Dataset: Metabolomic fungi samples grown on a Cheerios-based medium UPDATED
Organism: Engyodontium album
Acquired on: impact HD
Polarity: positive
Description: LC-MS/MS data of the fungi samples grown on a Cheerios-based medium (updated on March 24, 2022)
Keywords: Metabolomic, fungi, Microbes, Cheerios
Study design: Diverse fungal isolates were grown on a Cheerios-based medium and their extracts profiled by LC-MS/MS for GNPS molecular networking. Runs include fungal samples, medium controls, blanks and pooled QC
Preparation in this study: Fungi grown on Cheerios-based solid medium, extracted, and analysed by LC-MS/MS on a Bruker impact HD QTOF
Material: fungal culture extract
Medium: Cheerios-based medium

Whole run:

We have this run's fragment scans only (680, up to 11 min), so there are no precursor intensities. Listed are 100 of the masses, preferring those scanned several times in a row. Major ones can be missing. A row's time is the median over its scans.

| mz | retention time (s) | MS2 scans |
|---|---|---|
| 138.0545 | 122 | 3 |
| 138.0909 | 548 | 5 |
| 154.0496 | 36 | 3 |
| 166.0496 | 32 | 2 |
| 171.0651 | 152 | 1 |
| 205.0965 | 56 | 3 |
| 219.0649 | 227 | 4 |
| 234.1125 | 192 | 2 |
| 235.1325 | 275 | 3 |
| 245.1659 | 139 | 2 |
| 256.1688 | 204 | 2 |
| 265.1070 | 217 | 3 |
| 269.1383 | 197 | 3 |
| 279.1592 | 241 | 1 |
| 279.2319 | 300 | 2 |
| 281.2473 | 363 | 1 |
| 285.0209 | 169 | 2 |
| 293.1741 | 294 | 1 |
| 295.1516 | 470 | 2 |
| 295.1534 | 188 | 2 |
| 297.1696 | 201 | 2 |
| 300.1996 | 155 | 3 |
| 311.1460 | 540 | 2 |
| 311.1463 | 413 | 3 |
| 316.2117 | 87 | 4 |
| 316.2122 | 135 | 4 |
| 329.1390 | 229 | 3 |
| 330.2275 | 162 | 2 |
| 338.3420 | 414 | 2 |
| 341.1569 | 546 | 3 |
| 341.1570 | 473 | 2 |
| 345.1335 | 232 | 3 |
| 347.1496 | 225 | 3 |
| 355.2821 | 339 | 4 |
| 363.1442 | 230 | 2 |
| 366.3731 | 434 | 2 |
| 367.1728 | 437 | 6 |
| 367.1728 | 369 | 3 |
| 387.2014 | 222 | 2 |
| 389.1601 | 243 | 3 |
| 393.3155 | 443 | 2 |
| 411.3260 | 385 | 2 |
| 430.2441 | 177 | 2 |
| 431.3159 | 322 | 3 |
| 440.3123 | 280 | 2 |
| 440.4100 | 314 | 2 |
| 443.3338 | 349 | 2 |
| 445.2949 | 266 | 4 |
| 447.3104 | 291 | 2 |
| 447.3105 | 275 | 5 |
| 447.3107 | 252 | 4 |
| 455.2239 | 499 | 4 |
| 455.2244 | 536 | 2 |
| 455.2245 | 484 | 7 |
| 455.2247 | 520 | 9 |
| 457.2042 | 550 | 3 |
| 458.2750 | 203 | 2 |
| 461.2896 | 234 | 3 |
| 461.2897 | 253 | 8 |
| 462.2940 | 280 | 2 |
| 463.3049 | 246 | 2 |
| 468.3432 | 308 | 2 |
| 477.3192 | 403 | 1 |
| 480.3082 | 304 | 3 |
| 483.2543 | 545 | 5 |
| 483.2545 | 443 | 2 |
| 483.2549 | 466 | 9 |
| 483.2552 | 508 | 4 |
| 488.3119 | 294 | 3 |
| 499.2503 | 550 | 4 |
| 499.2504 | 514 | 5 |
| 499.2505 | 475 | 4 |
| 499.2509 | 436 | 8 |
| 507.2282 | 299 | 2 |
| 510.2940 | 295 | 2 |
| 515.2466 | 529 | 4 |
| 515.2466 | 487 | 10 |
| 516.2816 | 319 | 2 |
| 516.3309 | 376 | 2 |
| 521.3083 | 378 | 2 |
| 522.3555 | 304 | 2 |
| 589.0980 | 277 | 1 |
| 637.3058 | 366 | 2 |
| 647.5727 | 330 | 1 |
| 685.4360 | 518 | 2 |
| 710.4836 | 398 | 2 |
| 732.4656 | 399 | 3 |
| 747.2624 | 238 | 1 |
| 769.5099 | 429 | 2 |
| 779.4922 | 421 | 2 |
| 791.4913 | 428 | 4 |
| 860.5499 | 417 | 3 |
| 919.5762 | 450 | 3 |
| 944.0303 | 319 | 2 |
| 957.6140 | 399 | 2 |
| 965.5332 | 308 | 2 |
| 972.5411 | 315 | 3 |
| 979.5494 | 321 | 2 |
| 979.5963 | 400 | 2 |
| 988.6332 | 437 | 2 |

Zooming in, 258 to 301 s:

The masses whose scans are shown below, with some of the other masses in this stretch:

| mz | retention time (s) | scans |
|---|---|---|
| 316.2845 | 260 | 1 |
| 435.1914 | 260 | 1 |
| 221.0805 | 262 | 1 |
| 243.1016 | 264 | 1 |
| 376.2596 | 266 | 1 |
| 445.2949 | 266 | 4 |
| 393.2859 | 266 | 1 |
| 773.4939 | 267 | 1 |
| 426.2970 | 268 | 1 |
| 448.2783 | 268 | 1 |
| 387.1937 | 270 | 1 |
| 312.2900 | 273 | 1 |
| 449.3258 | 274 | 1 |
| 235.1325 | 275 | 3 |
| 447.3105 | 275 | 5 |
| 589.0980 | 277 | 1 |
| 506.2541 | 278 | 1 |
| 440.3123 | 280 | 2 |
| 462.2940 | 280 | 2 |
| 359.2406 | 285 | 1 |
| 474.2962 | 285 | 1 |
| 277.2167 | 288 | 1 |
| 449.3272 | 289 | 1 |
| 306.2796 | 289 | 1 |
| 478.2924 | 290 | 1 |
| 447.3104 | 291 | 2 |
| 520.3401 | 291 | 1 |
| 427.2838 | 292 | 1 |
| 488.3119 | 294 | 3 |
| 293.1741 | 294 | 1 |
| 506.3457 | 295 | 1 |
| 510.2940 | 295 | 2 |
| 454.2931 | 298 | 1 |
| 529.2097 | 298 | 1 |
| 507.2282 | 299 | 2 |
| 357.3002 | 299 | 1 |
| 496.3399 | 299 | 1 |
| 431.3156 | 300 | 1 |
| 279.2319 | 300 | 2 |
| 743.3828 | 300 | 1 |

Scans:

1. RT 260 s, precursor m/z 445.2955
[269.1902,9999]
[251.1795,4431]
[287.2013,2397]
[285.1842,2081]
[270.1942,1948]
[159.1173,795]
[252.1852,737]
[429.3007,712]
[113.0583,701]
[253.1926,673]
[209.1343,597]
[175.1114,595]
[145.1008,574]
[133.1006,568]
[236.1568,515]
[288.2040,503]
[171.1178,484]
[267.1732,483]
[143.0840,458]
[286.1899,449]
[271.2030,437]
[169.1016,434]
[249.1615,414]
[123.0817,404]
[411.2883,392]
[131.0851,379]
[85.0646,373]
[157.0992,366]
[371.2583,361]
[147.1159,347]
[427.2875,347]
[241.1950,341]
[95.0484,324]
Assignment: Composition C27H41O5+; not identified further. Confidence 0.94. Likely class: Steroids and steroid derivatives.
Peaks:
- m/z 133.1006 C10H13+
- m/z 145.1008 C11H13+
- m/z 159.1173 C12H15+
- m/z 169.1016 C13H13+
- m/z 175.1114 C12H15O+
- m/z 251.1795 C19H23+
- m/z 267.1732 C19H23O+
- m/z 269.1902 C19H25O+
- m/z 285.1842 C19H25O2+

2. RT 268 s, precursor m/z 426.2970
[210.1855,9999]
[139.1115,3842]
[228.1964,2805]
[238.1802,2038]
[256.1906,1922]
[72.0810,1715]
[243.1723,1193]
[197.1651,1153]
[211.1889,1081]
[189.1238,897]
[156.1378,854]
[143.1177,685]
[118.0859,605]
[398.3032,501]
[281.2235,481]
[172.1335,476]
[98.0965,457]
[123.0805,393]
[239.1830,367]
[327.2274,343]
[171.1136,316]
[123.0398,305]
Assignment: Ion C22H40N3O5+, likely [M+H]+ of C22H39N3O5; structure open. Confidence 0.96.
Structure candidates for C22H39N3O5 [M+H]+, most likely first:
- Beauveriolide IV, CCCCC(C)C1CC(=O)NC(C(C)C)C(=O)NC(C)C(=O)NC(C(C)C)C(=O)O1 0.48
- something else 0.52
Peaks:
- m/z 72.0810 C4H10N+
- m/z 98.0965 C6H12N+
- m/z 118.0859 C5H12NO2+
- m/z 139.1115 C9H15O+
- m/z 143.1177 C7H15N2O+
- m/z 156.1378 C9H18NO+
- m/z 172.1335 C9H18NO2+
- m/z 197.1651 C11H21N2O+
- m/z 210.1855 C13H24NO+
- m/z 238.1802 C14H24NO2+
- m/z 256.1906 C14H26NO3+

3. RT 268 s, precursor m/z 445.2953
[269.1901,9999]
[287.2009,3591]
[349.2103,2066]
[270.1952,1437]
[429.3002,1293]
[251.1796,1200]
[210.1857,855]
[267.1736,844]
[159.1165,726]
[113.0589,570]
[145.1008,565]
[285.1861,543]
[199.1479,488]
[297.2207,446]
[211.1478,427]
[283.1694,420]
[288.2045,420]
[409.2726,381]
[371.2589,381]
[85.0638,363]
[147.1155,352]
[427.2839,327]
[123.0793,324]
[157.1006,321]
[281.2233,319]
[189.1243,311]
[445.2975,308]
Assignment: Composition C27H41O5+; not identified further. Confidence 0.94. Likely class: Steroids and steroid derivatives.
Peaks:
- m/z 113.0589 C6H9O2+
- m/z 145.1008 C11H13+
- m/z 159.1165 C12H15+
- m/z 199.1479 C15H19+
- m/z 211.1478 C16H19+
- m/z 251.1796 C19H23+
- m/z 267.1736 C19H23O+
- m/z 269.1901 C19H25O+
- m/z 283.1694 C19H23O2+
- m/z 287.2009 C19H27O2+
- m/z 297.2207 C21H29O+
- m/z 445.2975 C27H41O5+ (precursor)

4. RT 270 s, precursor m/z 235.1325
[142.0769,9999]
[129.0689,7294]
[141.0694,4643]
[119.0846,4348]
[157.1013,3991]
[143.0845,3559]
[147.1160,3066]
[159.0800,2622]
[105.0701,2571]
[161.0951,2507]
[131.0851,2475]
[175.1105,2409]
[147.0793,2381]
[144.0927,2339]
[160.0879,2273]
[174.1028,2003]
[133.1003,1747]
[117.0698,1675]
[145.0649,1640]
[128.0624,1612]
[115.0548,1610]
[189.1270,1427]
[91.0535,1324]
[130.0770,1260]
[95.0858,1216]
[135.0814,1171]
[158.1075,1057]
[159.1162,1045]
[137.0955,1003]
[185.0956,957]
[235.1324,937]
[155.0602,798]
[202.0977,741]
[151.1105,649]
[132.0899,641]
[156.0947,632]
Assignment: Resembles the [M+H-H2O]+ spectrum of Aerugidiol (CC1=CC(=O)C(=C(C)C)CC2C(C)(O)CCC12O, m/z 233.1536); the precursor differs by +O -CH2. That gives C14H19O3+. Treat the relationship as a lead only.
Peaks:
- m/z 91.0535 C7H7+
- m/z 95.0858 C7H11+
- m/z 105.0701 C8H9+
- m/z 115.0548 C9H7+
- m/z 117.0698 C9H9+
- m/z 119.0846 C9H11+
- m/z 128.0624 C10H8+•
- m/z 129.0689 C10H9+
- m/z 130.0770 C10H10+•
- m/z 131.0851 C10H11+
- m/z 133.1003 C10H13+
- m/z 141.0694 C11H9+
- m/z 142.0769 C11H10+•
- m/z 143.0845 C11H11+ loss of C3H8O3
- m/z 144.0927 C11H12+•
- m/z 145.0649 C10H9O+ loss of C4H10O2
- m/z 147.0793 C10H11O+ loss of C4H8O2
- m/z 147.1160 C11H15+ loss of C3H4O3
- m/z 157.1013 C12H13+ loss of C2H6O3
- m/z 159.0800 C11H11O+ loss of C3H8O2
- m/z 160.0879 C11H12O+•
- m/z 161.0951 C11H13O+ loss of C3H6O2
- m/z 175.1105 C12H15O+ loss of C2H4O2
- m/z 189.1270 C13H17O+ loss of CH2O2
- m/z 235.1324 C14H19O3+ (precursor)

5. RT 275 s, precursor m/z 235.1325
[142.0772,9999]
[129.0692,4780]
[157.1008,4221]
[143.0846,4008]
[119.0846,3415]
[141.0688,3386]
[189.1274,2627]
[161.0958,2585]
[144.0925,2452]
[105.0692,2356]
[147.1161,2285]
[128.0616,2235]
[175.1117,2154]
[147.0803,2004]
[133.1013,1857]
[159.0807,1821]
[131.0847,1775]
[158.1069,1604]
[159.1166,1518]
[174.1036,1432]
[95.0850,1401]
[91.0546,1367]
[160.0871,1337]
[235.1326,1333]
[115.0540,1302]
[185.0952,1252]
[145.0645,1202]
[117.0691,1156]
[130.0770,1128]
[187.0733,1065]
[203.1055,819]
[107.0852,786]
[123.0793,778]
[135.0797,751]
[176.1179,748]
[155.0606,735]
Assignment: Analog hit: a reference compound | C=C1C(=O)OC2C1CCC(C)C1(CCC(=O)O1)C2(C)O | [M+H-H2O]+ | delta -27.9949 | -CO. Ion formula C14H19O3+. The link is tentative.
Peaks:
- m/z 91.0546 C7H7+
- m/z 105.0692 C8H9+
- m/z 107.0852 C8H11+
- m/z 115.0540 C9H7+
- m/z 117.0691 C9H9+
- m/z 119.0846 C9H11+
- m/z 128.0616 C10H8+•
- m/z 129.0692 C10H9+
- m/z 130.0770 C10H10+•
- m/z 131.0847 C10H11+
- m/z 133.1013 C10H13+
- m/z 135.0797 C9H11O+
- m/z 141.0688 C11H9+
- m/z 142.0772 C11H10+•
- m/z 143.0846 C11H11+ loss of C3H8O3
- m/z 144.0925 C11H12+•
- m/z 145.0645 C10H9O+ loss of C4H10O2
- m/z 147.0803 C10H11O+ loss of C4H8O2
- m/z 147.1161 C11H15+ loss of C3H4O3
- m/z 157.1008 C12H13+ loss of C2H6O3
- m/z 159.0807 C11H11O+ loss of C3H8O2
- m/z 159.1166 C12H15+ loss of C2H4O3
- m/z 161.0958 C11H13O+ loss of C3H6O2
- m/z 175.1117 C12H15O+ loss of C2H4O2
- m/z 185.0952 C13H13O+
- m/z 189.1274 C13H17O+ loss of CH2O2
- m/z 203.1055 C13H15O2+ loss of CH4O
- m/z 235.1326 C14H19O3+ (precursor)

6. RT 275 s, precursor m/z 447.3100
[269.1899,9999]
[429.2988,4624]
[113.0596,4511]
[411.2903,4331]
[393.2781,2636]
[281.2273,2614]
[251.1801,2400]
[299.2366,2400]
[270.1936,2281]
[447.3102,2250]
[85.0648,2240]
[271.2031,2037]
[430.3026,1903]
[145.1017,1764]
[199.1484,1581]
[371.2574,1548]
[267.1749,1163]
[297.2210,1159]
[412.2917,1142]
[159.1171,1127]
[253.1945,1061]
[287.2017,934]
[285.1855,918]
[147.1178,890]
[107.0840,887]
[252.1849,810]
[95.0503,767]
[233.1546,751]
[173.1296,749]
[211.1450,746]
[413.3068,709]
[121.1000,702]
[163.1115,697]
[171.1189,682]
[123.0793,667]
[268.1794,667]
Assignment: Composition C27H43O5+; not identified further. Confidence 1.00. Likely class: Steroids and steroid derivatives.
Peaks:
- m/z 85.0648 C5H9O+
- m/z 113.0596 C6H9O2+
- m/z 121.1000 C9H13+
- m/z 145.1017 C11H13+
- m/z 159.1171 C12H15+
- m/z 163.1115 C11H15O+
- m/z 199.1484 C15H19+
- m/z 253.1945 C19H25+
- m/z 269.1899 C19H25O+
- m/z 297.2210 C21H29O+
- m/z 299.2366 C21H31O+
- m/z 371.2574 C24H35O3+ loss of C3H8O2
- m/z 393.2781 C27H37O2+ loss of 3 H2O
- m/z 429.2988 C27H41O4+ loss of H2O
- m/z 447.3102 C27H43O5+ (precursor)

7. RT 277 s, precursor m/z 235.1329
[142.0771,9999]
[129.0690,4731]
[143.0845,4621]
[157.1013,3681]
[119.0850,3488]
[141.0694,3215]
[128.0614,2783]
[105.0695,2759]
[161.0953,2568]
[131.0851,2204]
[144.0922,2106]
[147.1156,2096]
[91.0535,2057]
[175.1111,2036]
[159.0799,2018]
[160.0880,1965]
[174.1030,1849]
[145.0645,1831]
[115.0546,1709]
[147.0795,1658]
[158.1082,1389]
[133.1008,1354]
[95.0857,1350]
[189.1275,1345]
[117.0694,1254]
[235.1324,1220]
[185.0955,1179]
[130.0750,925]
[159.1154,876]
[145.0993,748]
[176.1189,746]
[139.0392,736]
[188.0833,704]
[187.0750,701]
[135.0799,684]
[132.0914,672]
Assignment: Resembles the [M+H-H2O]+ spectrum of Aerugidiol (CC1=CC(=O)C(=C(C)C)CC2C(C)(O)CCC12O, m/z 233.1536); the precursor differs by +O -CH2. Ion formula C14H19O3+. The formula is firmer than the structure.
Peaks:
- m/z 91.0535 C7H7+
- m/z 95.0857 C7H11+
- m/z 105.0695 C8H9+
- m/z 115.0546 C9H7+
- m/z 117.0694 C9H9+
- m/z 119.0850 C9H11+
- m/z 128.0614 C10H8+•
- m/z 129.0690 C10H9+
- m/z 131.0851 C10H11+
- m/z 133.1008 C10H13+
- m/z 135.0799 C9H11O+
- m/z 141.0694 C11H9+
- m/z 142.0771 C11H10+•
- m/z 143.0845 C11H11+ loss of C3H8O3
- m/z 144.0922 C11H12+•
- m/z 145.0645 C10H9O+ loss of C4H10O2
- m/z 147.0795 C10H11O+ loss of C4H8O2
- m/z 147.1156 C11H15+ loss of C3H4O3
- m/z 157.1013 C12H13+ loss of C2H6O3
- m/z 158.1082 C12H14+•
- m/z 159.0799 C11H11O+ loss of C3H8O2
- m/z 160.0880 C11H12O+•
- m/z 161.0953 C11H13O+ loss of C3H6O2
- m/z 175.1111 C12H15O+ loss of C2H4O2
- m/z 189.1275 C13H17O+ loss of CH2O2
- m/z 235.1324 C14H19O3+ (precursor)

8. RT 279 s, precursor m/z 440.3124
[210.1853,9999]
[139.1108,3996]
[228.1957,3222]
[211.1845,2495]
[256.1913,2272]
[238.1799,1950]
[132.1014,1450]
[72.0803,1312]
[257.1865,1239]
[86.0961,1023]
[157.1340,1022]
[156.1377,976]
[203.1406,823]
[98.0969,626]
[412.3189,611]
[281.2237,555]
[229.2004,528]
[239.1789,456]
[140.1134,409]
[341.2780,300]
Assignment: Ion C23H42N3O5+, likely [M+H]+ of C23H41N3O5; structure open. Confidence 0.99.
Structure candidates for C23H41N3O5 [M+H]+, most likely first:
- Beauveriolide VI, CCCCC(C)C1CC(=O)NC(C(C)C)C(=O)NC(C)C(=O)NC(CC(C)C)C(=O)O1 0.19
- Beauveriolide V, CCCCC(C)C1CC(=O)NC(C(C)C)C(=O)NC(C)C(=O)NC(C(C)CC)C(=O)O1 0.13
- something else 0.68
Peaks:
- m/z 72.0803 C4H10N+
- m/z 86.0961 C5H12N+
- m/z 98.0969 C6H12N+
- m/z 132.1014 C6H14NO2+
- m/z 139.1108 C9H15O+
- m/z 156.1377 C9H18NO+
- m/z 157.1340 C8H17N2O+
- m/z 210.1853 C13H24NO+
- m/z 228.1957 C13H26NO2+
- m/z 238.1799 C14H24NO2+
- m/z 239.1789 C18H23+
- m/z 256.1913 C14H26NO3+
- m/z 257.1865 C13H25N2O3+

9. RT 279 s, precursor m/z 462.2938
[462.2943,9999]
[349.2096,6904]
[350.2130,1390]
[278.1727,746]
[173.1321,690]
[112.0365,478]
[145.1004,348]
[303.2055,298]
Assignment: Elutes with scan 8, and together they fit one molecule, C23H41N3O5, as [M+H]+ there and [M+Na]+ here. The ion is then C23H41N3NaO5+.
Peaks:
- m/z 112.0365 C3H7NNaO2+
- m/z 145.1004 C11H13+
- m/z 173.1321 C13H17+
- m/z 303.2055 C18H27N2O2+
- m/z 462.2943 C23H41N3NaO5+ (precursor)

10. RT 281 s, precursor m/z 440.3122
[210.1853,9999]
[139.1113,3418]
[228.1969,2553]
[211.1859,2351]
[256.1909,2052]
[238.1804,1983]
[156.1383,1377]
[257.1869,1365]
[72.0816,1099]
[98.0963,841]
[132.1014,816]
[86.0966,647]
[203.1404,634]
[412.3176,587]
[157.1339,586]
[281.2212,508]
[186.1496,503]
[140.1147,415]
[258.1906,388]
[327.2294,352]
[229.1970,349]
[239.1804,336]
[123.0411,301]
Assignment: Ion C23H42N3O5+, likely [M+H]+ of C23H41N3O5; structure open. Confidence 0.99.
Structure candidates for C23H41N3O5 [M+H]+, most likely first:
- Beauveriolide VI, CCCCC(C)C1CC(=O)NC(C(C)C)C(=O)NC(C)C(=O)NC(CC(C)C)C(=O)O1 0.19
- Beauveriolide V, CCCCC(C)C1CC(=O)NC(C(C)C)C(=O)NC(C)C(=O)NC(C(C)CC)C(=O)O1 0.13
- something else 0.68
Peaks:
- m/z 86.0966 C5H12N+
- m/z 98.0963 C6H12N+
- m/z 132.1014 C6H14NO2+
- m/z 139.1113 C9H15O+
- m/z 156.1383 C9H18NO+
- m/z 157.1339 C8H17N2O+
- m/z 210.1853 C13H24NO+
- m/z 238.1804 C14H24NO2+
- m/z 256.1909 C14H26NO3+
- m/z 281.2212 C16H29N2O2+
- m/z 412.3176 C22H42N3O4+ loss of CO

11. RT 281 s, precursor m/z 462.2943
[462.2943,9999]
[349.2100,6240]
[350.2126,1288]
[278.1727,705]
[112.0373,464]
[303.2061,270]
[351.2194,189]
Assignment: Elutes with scan 8, and together they fit one molecule, C23H41N3O5, as [M+H]+ there and [M+Na]+ here. So this ion is probably C23H41N3NaO5+.
Peaks:
- m/z 112.0373 C3H7NNaO2+
- m/z 462.2943 C23H41N3NaO5+ (precursor)

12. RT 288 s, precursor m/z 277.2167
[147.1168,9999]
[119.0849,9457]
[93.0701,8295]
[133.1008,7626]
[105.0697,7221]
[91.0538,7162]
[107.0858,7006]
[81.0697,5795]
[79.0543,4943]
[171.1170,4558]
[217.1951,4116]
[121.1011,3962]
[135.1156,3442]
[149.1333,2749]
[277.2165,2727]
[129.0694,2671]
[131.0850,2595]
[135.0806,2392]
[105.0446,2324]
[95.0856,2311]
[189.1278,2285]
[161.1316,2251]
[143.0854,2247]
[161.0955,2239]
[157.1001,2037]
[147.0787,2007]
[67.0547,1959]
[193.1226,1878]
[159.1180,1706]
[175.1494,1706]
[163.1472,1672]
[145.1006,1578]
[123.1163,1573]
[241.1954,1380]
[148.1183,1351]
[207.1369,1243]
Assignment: Composition C18H29O2+; not identified further. Confidence 1.00.
Peaks:
- m/z 67.0547 C5H7+
- m/z 79.0543 C6H7+
- m/z 81.0697 C6H9+
- m/z 91.0538 C7H7+
- m/z 93.0701 C7H9+
- m/z 95.0856 C7H11+
- m/z 105.0697 C8H9+
- m/z 107.0858 C8H11+
- m/z 119.0849 C9H11+
- m/z 121.1011 C9H13+
- m/z 123.1163 C9H15+
- m/z 129.0694 C10H9+
- m/z 131.0850 C10H11+
- m/z 133.1008 C10H13+
- m/z 135.0806 C9H11O+
- m/z 135.1156 C10H15+
- m/z 143.0854 C11H11+
- m/z 145.1006 C11H13+
- m/z 147.1168 C11H15+
- m/z 161.0955 C11H13O+
- m/z 161.1316 C12H17+
- m/z 163.1472 C12H19+
- m/z 193.1226 C12H17O2+ loss of C6H12
- m/z 207.1369 C13H19O2+ loss of C5H10
- m/z 217.1951 C16H25+ loss of C2H4O2
- m/z 241.1954 C18H25+ loss of 2 H2O
- m/z 277.2165 C18H29O2+ (precursor)

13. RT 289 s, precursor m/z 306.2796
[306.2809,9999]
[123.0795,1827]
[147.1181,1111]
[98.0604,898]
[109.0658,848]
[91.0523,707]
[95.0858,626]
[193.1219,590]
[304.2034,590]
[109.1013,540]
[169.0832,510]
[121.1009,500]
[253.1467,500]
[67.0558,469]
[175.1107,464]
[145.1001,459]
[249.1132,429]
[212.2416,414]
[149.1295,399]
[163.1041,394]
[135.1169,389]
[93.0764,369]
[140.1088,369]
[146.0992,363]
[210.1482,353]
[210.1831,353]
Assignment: By mass alone: 135.1169 C10H15+, 121.1009 C9H13+, 109.1013 C8H13+, 98.0604 C5H8NO+, 95.0858 C7H11+. No formula scored well. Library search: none.

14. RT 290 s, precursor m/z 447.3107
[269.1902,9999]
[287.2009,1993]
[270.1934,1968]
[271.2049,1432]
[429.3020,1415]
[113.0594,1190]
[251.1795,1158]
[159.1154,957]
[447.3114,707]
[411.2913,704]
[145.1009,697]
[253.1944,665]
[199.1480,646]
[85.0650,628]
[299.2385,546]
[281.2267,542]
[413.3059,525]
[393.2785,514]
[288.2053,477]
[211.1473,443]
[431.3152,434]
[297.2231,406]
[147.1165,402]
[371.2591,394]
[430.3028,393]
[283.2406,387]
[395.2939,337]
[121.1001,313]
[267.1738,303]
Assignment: Composition C27H43O5+; not identified further. Confidence 0.99.
Peaks:
- m/z 85.0650 C5H9O+
- m/z 113.0594 C6H9O2+
- m/z 145.1009 C11H13+
- m/z 147.1165 C11H15+
- m/z 159.1154 C12H15+
- m/z 199.1480 C15H19+
- m/z 211.1473 C16H19+
- m/z 253.1944 C19H25+
- m/z 269.1902 C19H25O+
- m/z 271.2049 C19H27O+
- m/z 281.2267 C21H29+
- m/z 287.2009 C19H27O2+
- m/z 393.2785 C27H37O2+ loss of 3 H2O
- m/z 447.3114 C27H43O5+ (precursor)

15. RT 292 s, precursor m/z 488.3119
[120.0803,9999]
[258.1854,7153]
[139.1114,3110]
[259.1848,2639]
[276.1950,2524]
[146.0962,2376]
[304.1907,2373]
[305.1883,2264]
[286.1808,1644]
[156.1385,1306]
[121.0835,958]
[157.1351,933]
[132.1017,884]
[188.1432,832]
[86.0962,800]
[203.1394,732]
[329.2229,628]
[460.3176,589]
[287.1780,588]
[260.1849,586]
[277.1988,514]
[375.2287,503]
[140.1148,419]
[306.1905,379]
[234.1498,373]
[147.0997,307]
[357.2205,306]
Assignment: [M+H]+ of C27H41N3O5; a weak lead is Beauveriolide III, CCCCC(C)C1CC(O)=NC(Cc2ccccc2)C(O)=NC(C)C(O)=NC(C(C)CC)C(=O)O1 or something close to it. Confidence 0.51.
Structure candidates for C27H41N3O5 [M+H]+, most likely first:
- Beauveriolide III, CCCCC(C)C1CC(O)=NC(Cc2ccccc2)C(O)=NC(C)C(O)=NC(C(C)CC)C(=O)O1 0.23
- Beauverolide I, CCCCC(C)C1CC(=O)NC(Cc2ccccc2)C(=O)NC(C)C(=O)NC(CC(C)C)C(=O)O1 0.13
- something else 0.64
Peaks:
- m/z 86.0962 C5H12N+
- m/z 120.0803 C8H10N+
- m/z 132.1017 C6H14NO2+
- m/z 139.1114 C9H15O+
- m/z 146.0962 C10H12N+
- m/z 156.1385 C9H18NO+
- m/z 188.1432 C13H18N+
- m/z 203.1394 C9H19N2O3+
- m/z 258.1854 C17H24NO+
- m/z 260.1849 C13H26NO4+
- m/z 276.1950 C17H26NO2+
- m/z 304.1907 C18H26NO3+
- m/z 329.2229 C20H29N2O2+
- m/z 460.3176 C26H42N3O4+ loss of CO

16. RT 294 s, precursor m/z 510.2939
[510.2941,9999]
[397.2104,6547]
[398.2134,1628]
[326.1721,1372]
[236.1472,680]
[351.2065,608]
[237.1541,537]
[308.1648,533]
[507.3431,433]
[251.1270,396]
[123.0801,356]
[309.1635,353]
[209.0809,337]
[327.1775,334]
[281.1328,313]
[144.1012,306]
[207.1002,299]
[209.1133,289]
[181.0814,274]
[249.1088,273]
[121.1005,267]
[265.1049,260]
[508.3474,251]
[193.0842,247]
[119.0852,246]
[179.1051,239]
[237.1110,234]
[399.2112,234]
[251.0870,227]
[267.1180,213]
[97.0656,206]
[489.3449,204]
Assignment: Elutes with scan 15, and together they fit one molecule, C27H41N3O5, as [M+H]+ there and [M+Na]+ here. That would make the ion C27H41N3NaO5+.
Peaks:
- m/z 121.1005 C9H13+
- m/z 144.1012 C7H14NO2+
- m/z 181.0814 C5H13N2O5+
- m/z 207.1002 C12H15O3+
- m/z 209.0809 C11H13O4+
- m/z 249.1088 C12H18NaO4+
- m/z 251.1270 C14H19O4+
- m/z 308.1648 C20H22NO2+
- m/z 309.1635 C24H21+
- m/z 326.1721 C18H25NNaO3+
- m/z 510.2941 C27H41N3NaO5+ (precursor)

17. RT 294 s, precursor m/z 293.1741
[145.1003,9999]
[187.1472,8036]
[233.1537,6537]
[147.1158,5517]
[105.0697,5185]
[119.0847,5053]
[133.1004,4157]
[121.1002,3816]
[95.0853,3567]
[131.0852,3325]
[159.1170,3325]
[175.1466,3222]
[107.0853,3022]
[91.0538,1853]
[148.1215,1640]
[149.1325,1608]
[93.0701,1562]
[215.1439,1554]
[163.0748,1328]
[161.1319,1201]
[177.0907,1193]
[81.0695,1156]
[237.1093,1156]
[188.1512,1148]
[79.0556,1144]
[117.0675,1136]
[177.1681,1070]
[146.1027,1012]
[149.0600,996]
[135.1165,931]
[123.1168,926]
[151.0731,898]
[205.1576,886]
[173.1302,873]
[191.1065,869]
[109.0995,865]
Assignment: Composition C17H25O4+; not identified further. Confidence 1.00.
Peaks:
- m/z 81.0695 C6H9+
- m/z 91.0538 C7H7+
- m/z 93.0701 C7H9+
- m/z 95.0853 C7H11+
- m/z 105.0697 C8H9+
- m/z 107.0853 C8H11+
- m/z 119.0847 C9H11+
- m/z 121.1002 C9H13+
- m/z 123.1168 C9H15+
- m/z 131.0852 C10H11+
- m/z 133.1004 C10H13+
- m/z 135.1165 C10H15+
- m/z 145.1003 C11H13+
- m/z 147.1158 C11H15+
- m/z 149.0600 C9H9O2+
- m/z 149.1325 C11H17+
- m/z 159.1170 C12H15+
- m/z 161.1319 C12H17+
- m/z 163.0748 C10H11O2+
- m/z 175.1466 C13H19+
- m/z 177.0907 C11H13O2+
- m/z 187.1472 C14H19+
- m/z 191.1065 C12H15O2+
- m/z 205.1576 C14H21O+ loss of C3H4O3
- m/z 233.1537 C15H21O2+ loss of C2H4O2

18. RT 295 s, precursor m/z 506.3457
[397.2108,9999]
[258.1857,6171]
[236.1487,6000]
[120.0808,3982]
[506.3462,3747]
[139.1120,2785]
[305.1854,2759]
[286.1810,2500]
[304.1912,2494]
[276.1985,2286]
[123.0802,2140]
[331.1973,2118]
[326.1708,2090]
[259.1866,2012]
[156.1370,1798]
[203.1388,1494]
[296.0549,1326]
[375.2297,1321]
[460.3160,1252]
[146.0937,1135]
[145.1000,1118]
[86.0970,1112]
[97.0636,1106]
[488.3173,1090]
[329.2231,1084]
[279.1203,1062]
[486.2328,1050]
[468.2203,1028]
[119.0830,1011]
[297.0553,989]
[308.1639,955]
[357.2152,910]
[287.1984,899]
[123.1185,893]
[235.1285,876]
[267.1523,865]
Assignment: Lipid: LDGTS 19:5 (C29H47NO6, [M+H]+).
Peaks:
- m/z 97.0636 C6H9O+
- m/z 120.0808 C8H10N+
- m/z 139.1120 C9H15O+
- m/z 145.1000 C11H13+
- m/z 156.1370 C9H18NO+
- m/z 236.1487 C10H22NO5+
- m/z 258.1857 C17H24NO+
- m/z 287.1984 C19H27O2+
- m/z 304.1912 C18H26NO3+
- m/z 326.1708 C17H26O6+•
- m/z 375.2297 C26H31O2+
- m/z 460.3160 C28H44O5+•
- m/z 506.3462 C29H48NO6+ (precursor)

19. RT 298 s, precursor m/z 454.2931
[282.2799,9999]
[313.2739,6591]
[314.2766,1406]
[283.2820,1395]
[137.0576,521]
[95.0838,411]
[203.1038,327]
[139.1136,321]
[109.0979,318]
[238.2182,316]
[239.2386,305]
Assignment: lysophosphatidylethanolamine; LPE 16:0; C21H44NO7P; [M+H]+.
Peaks:
- m/z 313.2739 C19H37O3+

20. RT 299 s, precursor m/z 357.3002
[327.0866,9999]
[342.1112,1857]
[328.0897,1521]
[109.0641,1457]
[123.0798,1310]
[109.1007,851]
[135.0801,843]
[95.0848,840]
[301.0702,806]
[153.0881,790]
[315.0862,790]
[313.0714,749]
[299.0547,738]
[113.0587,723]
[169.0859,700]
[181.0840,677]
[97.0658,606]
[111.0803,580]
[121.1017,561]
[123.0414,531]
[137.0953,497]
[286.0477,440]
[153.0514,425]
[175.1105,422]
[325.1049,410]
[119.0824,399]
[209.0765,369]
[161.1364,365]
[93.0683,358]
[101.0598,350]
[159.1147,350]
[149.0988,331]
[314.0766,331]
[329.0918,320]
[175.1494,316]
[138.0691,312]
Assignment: Tentative composition C21H41O4+. Some main peaks are unassigned, so the spectrum may be mixed.

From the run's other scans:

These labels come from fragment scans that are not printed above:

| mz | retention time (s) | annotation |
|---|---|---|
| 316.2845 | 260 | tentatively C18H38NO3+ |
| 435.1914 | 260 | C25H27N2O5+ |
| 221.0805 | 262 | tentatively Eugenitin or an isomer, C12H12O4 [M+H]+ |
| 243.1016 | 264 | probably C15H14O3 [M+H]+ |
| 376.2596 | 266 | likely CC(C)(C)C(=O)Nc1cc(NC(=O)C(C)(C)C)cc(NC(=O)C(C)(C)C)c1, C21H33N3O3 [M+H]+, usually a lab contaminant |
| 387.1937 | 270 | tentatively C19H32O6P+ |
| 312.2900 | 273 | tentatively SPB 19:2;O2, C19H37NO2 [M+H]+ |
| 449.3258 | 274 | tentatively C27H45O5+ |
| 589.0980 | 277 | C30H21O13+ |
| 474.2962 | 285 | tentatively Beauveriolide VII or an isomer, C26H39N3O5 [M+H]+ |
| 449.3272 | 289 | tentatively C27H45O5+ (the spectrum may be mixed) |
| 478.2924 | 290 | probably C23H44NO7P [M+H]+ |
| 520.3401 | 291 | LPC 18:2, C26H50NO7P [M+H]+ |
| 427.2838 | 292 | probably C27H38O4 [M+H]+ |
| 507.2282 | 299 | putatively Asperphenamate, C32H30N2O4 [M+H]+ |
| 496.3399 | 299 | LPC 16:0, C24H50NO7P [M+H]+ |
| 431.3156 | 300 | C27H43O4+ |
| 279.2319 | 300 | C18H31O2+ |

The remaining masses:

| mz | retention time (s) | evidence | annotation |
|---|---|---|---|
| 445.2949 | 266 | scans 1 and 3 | C27H41O5+ |
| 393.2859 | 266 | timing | probably [M+NH4]+ of the molecule that gives 376.2596 (C21H33N3O3), usually a lab contaminant |
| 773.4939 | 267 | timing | probably [2M+Na]+ of the molecule that gives 376.2596 (C21H33N3O3), usually a lab contaminant |
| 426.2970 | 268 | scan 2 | probably C22H39N3O5 [M+H]+ |
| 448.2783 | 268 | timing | probably [M+Na]+ of the molecule that gives 426.2970 (C22H39N3O5) |
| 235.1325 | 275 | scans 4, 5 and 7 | C14H19O3+ |
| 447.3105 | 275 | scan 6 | C27H43O5+ |
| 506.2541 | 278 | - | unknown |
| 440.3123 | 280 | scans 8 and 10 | probably C23H41N3O5 [M+H]+ |
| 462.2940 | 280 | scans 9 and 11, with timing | probably [M+Na]+ of the molecule that gives 440.3123 (C23H41N3O5) |
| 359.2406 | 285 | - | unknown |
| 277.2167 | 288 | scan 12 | C18H29O2+ |
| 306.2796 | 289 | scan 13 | unknown |
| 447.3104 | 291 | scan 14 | C27H43O5+ |
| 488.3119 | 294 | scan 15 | tentatively Beauveriolide III or an isomer, C27H41N3O5 [M+H]+ |
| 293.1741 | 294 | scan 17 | C17H25O4+ |
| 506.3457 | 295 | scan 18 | LDGTS 19:5, C29H47NO6 [M+H]+ |
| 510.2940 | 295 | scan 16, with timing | probably [M+Na]+ of the molecule that gives 488.3119 (tentatively Beauveriolide III or an isomer) |
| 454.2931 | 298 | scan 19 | LPE 16:0, C21H44NO7P [M+H]+ |
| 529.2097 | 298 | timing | probably [M+Na]+ of the molecule that gives 507.2282 (putatively Asperphenamate) |
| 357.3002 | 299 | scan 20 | tentatively C21H41O4+ (the spectrum may be mixed) |
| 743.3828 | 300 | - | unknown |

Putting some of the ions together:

- At 266 s, 3 masses probably come from one molecule, likely CC(C)(C)C(=O)Nc1cc(NC(=O)C(C)(C)C)cc(NC(=O)C(C)(C)C)c1 (C21H33N3O3), usually a lab contaminant: 376.2596 [M+H]+, 393.2859 [M+NH4]+ and 773.4939 [2M+Na]+.
- At 268 s, 2 masses probably come from one molecule, C22H39N3O5: 426.2970 [M+H]+ and 448.2783 [M+Na]+.
- At 280 s, 2 masses probably come from one molecule, C23H41N3O5: 440.3123 [M+H]+ and 462.2940 [M+Na]+.
- At 294 s, 2 masses probably come from one molecule, tentatively Beauveriolide III or an isomer (C27H41N3O5): 488.3119 [M+H]+ and 510.2940 [M+Na]+.
- At 299 s, 2 masses probably come from one molecule, putatively Asperphenamate (C32H30N2O4): 507.2282 [M+H]+ and 529.2097 [M+Na]+.